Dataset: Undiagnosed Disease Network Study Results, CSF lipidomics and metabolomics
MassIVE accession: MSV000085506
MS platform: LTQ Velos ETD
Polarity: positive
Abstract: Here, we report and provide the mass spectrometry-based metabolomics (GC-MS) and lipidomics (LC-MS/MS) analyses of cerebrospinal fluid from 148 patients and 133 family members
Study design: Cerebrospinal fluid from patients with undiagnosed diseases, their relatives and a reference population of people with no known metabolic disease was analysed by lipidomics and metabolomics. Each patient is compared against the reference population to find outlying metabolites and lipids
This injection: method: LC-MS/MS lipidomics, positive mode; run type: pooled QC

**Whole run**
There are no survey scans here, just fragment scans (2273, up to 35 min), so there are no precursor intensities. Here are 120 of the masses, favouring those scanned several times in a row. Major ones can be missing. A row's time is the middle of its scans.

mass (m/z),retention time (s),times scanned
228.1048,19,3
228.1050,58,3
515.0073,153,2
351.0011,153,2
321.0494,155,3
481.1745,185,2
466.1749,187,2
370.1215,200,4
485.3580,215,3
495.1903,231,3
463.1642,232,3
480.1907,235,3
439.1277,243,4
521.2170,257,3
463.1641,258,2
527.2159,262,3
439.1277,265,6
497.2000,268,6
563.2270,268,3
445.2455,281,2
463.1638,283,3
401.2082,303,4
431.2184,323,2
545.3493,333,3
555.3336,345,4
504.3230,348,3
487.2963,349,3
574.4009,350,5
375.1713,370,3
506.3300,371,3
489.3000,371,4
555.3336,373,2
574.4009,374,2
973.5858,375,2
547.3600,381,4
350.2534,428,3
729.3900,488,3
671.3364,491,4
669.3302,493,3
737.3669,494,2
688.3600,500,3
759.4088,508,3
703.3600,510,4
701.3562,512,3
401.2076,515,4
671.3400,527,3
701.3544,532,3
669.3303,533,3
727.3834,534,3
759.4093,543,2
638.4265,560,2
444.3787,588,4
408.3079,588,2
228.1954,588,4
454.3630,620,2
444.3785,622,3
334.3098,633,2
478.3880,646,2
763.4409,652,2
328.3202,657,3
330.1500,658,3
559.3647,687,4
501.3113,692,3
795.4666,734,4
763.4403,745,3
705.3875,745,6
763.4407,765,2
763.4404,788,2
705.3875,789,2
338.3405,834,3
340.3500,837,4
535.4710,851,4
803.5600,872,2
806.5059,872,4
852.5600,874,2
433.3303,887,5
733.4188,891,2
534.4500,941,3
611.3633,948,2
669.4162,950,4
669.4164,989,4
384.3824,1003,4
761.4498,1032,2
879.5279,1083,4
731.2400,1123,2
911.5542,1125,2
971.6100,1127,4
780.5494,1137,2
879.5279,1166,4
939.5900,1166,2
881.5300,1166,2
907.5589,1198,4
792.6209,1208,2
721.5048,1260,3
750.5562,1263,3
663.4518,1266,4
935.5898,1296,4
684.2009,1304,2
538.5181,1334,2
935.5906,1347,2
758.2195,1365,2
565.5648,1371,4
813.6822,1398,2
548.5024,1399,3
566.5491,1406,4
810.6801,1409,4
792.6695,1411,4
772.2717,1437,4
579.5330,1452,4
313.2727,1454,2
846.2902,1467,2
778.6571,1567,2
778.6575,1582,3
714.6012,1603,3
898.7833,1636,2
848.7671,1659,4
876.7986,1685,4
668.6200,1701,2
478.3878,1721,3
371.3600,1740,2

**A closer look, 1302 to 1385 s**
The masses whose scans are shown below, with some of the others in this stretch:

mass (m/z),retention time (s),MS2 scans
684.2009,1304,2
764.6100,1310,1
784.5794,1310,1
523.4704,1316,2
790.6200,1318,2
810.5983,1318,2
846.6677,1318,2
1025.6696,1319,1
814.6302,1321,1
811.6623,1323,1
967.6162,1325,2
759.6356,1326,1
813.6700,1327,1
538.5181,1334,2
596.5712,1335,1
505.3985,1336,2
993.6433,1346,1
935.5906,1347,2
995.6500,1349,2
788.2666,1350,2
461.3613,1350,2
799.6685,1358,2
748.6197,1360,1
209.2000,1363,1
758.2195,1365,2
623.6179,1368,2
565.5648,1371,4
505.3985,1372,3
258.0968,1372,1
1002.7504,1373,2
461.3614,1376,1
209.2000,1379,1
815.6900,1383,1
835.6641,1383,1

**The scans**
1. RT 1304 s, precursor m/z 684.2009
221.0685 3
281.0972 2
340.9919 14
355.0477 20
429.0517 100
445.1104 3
Reads as siloxane background ion. A better scan would help confirm this. Estimated probability 0.93.

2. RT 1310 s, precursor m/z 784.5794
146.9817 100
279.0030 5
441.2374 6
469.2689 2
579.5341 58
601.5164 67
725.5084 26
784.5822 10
Ion formula probably C42H84NNaO8P+. Estimated probability 0.63. Class: Glycerophospholipids.
Assigned peaks:
- m/z 146.9817 C2H5NaO4P+
- m/z 441.2374 C21H39NaO6P+
- m/z 579.5341 C37H71O4+
- m/z 601.5164 C37H70NaO4+ loss of C5H14NO4P
- m/z 725.5084 C39H75NaO8P+ loss of C3H9N
- m/z 784.5822 C42H84NNaO8P+ precursor

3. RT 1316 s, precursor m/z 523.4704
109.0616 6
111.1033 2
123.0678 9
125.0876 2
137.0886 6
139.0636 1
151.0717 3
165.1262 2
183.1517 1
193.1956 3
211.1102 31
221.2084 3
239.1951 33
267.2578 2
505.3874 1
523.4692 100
The ion is C33H63O4+. A better scan would help confirm this.

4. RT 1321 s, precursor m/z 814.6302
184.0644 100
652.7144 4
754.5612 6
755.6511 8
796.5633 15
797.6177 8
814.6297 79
The ion is C46H89NO8P+. Estimated probability 0.93. Class: Glycerophospholipids. A better scan would help confirm this.

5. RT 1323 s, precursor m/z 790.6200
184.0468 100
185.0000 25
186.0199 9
Ion formula probably C47H84NO8+. A better scan would help confirm this.

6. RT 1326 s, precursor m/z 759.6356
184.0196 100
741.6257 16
Ion formula probably C43H88N2O6P+. A better scan would help confirm this.

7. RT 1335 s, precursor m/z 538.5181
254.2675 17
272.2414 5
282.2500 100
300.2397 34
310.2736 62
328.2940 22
The ion is C34H68NO3+. A better scan would help confirm this. Some main peaks are unassigned, so the spectrum may be mixed.

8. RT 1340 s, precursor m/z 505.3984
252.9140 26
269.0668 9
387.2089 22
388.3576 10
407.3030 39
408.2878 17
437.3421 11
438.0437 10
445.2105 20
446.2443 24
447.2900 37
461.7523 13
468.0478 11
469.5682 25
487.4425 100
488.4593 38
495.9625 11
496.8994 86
Ion formula probably C30H53N2O4+. A better scan would help confirm this. Some main peaks are unassigned, so the spectrum may be mixed.

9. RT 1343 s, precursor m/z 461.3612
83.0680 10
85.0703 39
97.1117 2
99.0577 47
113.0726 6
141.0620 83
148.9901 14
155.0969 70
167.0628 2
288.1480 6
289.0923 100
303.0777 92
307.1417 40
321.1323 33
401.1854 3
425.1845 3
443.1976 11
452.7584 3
Ion formula probably C29H49O4+. A better scan would help confirm this. Some main peaks are unassigned, so the spectrum may be mixed.

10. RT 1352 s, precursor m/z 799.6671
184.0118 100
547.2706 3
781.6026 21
The ion is C46H92N2O6P+. A better scan would help confirm this.

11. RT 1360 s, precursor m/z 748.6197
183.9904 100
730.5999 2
Ion formula probably C42H87NO7P+. A better scan would help confirm this.

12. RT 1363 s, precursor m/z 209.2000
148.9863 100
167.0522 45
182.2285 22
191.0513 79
Ion formula probably C13H25N2+. A better scan would help confirm this. Some main peaks are unassigned, so the spectrum may be mixed.

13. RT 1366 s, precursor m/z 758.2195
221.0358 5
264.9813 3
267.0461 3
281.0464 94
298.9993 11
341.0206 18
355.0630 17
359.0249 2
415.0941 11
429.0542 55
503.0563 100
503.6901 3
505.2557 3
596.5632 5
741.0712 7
Reads as siloxane background ion. A better scan would help confirm this. Estimated probability 0.93.

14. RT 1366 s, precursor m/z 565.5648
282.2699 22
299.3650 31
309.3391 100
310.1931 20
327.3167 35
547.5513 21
Ion formula probably C36H73N2O2+.

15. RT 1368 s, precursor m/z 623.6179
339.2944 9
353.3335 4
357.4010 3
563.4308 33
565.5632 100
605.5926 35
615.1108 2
Reads as inorganic or metal-containing ion. Estimated probability 0.80.

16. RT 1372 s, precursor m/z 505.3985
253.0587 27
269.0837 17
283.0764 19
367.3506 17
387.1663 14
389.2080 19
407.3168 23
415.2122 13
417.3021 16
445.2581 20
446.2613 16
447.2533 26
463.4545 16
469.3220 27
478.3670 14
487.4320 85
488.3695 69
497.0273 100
Ion formula probably C30H53N2O4+. A better scan would help confirm this.

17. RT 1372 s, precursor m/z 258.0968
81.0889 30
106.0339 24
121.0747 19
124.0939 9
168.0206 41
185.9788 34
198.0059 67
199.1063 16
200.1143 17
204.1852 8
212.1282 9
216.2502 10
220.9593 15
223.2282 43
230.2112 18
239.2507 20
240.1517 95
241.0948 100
No formula scored well. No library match.

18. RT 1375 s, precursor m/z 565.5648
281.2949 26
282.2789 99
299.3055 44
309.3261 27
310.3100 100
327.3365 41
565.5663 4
[M+H]+ of C36H72N2O2; probably N-[2-(hexadecanoylamino)ethyl]octadecanamide, CCCCCCCCCCCCCCCCCC(=O)NCCNC(=O)CCCCCCCCCCCCCCC or a near isomer. Estimated probability 0.73. Class: Fatty Acyls.
Assigned peaks:
- m/z 281.2949 C18H37N2+
- m/z 282.2789 C18H36NO+
- m/z 299.3055 C18H39N2O+
- m/z 309.3261 C20H41N2+
- m/z 310.3100 C20H40NO+
- m/z 327.3365 C20H43N2O+
- m/z 565.5663 C36H73N2O2+ precursor

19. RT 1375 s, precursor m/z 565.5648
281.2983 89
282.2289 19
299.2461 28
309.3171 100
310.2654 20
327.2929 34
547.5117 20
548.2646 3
The ion is C36H73N2O2+. A better scan would help confirm this.

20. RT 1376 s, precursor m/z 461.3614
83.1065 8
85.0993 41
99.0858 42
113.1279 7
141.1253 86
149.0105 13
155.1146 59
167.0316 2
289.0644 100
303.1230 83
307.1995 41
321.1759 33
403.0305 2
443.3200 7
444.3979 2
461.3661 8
The ion is C29H49O4+. A better scan would help confirm this. Some main peaks are unassigned, so the spectrum may be mixed.

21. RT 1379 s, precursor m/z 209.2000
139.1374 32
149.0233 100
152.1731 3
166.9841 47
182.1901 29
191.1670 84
Ion formula probably C13H25N2+. A better scan would help confirm this. Some main peaks are unassigned, so the spectrum may be mixed.

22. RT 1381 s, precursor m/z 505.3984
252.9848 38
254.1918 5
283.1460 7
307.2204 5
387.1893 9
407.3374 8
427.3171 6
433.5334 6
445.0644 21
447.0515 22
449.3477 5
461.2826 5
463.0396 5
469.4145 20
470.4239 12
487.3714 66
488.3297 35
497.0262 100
Ion formula probably C30H53N2O4+. A better scan would help confirm this. Some main peaks are unassigned, so the spectrum may be mixed.

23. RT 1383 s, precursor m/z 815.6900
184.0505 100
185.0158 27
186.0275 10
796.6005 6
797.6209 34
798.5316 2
Ion formula probably C47H94N2O6P+. What was isolated is the M+2 isotope of that ion.

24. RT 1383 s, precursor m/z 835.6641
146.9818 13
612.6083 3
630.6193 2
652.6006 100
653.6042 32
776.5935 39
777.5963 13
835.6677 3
Likely formula C47H93N2O6P ([M+Na]+, ion C47H93N2NaO6P+). Estimated probability 0.95. Class: Sphingolipids.
Assigned peaks:
- m/z 146.9818 C2H5NaO4P+
- m/z 776.5935 C44H84NNaO6P+ loss of C3H9N
- m/z 835.6677 C47H93N2NaO6P+ precursor

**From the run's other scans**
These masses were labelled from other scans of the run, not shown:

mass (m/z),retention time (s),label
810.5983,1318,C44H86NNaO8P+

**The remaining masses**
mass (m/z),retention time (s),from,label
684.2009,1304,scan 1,probably a siloxane background ion
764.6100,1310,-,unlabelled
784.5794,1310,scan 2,tentatively C42H84NNaO8P+
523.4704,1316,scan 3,probably C33H63O4+
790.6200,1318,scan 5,tentatively C47H84NO8+
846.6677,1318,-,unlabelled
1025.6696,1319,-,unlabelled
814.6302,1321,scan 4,probably C46H89NO8P+
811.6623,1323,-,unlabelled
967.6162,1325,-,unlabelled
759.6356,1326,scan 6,tentatively C43H88N2O6P+
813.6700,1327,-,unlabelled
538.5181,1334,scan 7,probably C34H68NO3+ (the spectrum may be mixed)
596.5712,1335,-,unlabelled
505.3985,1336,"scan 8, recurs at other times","tentatively C30H53N2O4+ (the spectrum may be mixed) (perhaps background, or a peak's tail)"
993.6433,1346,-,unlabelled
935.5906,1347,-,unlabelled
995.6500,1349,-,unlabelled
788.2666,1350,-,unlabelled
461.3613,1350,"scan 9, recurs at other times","tentatively C29H49O4+ (the spectrum may be mixed) (perhaps background, or a peak's tail)"
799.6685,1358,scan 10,probably C46H92N2O6P+
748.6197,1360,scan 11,tentatively C42H87NO7P+
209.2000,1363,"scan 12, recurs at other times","tentatively C13H25N2+ (the spectrum may be mixed) (perhaps background, or a peak's tail)"
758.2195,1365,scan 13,probably a siloxane background ion
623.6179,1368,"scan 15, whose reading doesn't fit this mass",unlabelled
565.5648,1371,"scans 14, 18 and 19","likely N-[2-(hexadecanoylamino)ethyl]octadecanamide or an isomer, C36H72N2O2 [M+H]+, usually a lab contaminant"
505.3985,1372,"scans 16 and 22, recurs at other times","tentatively C30H53N2O4+ (perhaps background, or a peak's tail)"
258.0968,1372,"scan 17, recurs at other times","unlabelled (perhaps background, or a peak's tail)"
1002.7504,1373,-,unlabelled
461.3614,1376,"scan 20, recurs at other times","probably C29H49O4+ (the spectrum may be mixed) (perhaps background, or a peak's tail)"
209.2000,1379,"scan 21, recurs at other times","tentatively C13H25N2+ (the spectrum may be mixed) (perhaps background, or a peak's tail)"
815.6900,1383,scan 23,perhaps an isotope peak of C47H94N2O6P+
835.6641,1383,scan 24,probably C47H93N2O6P [M+Na]+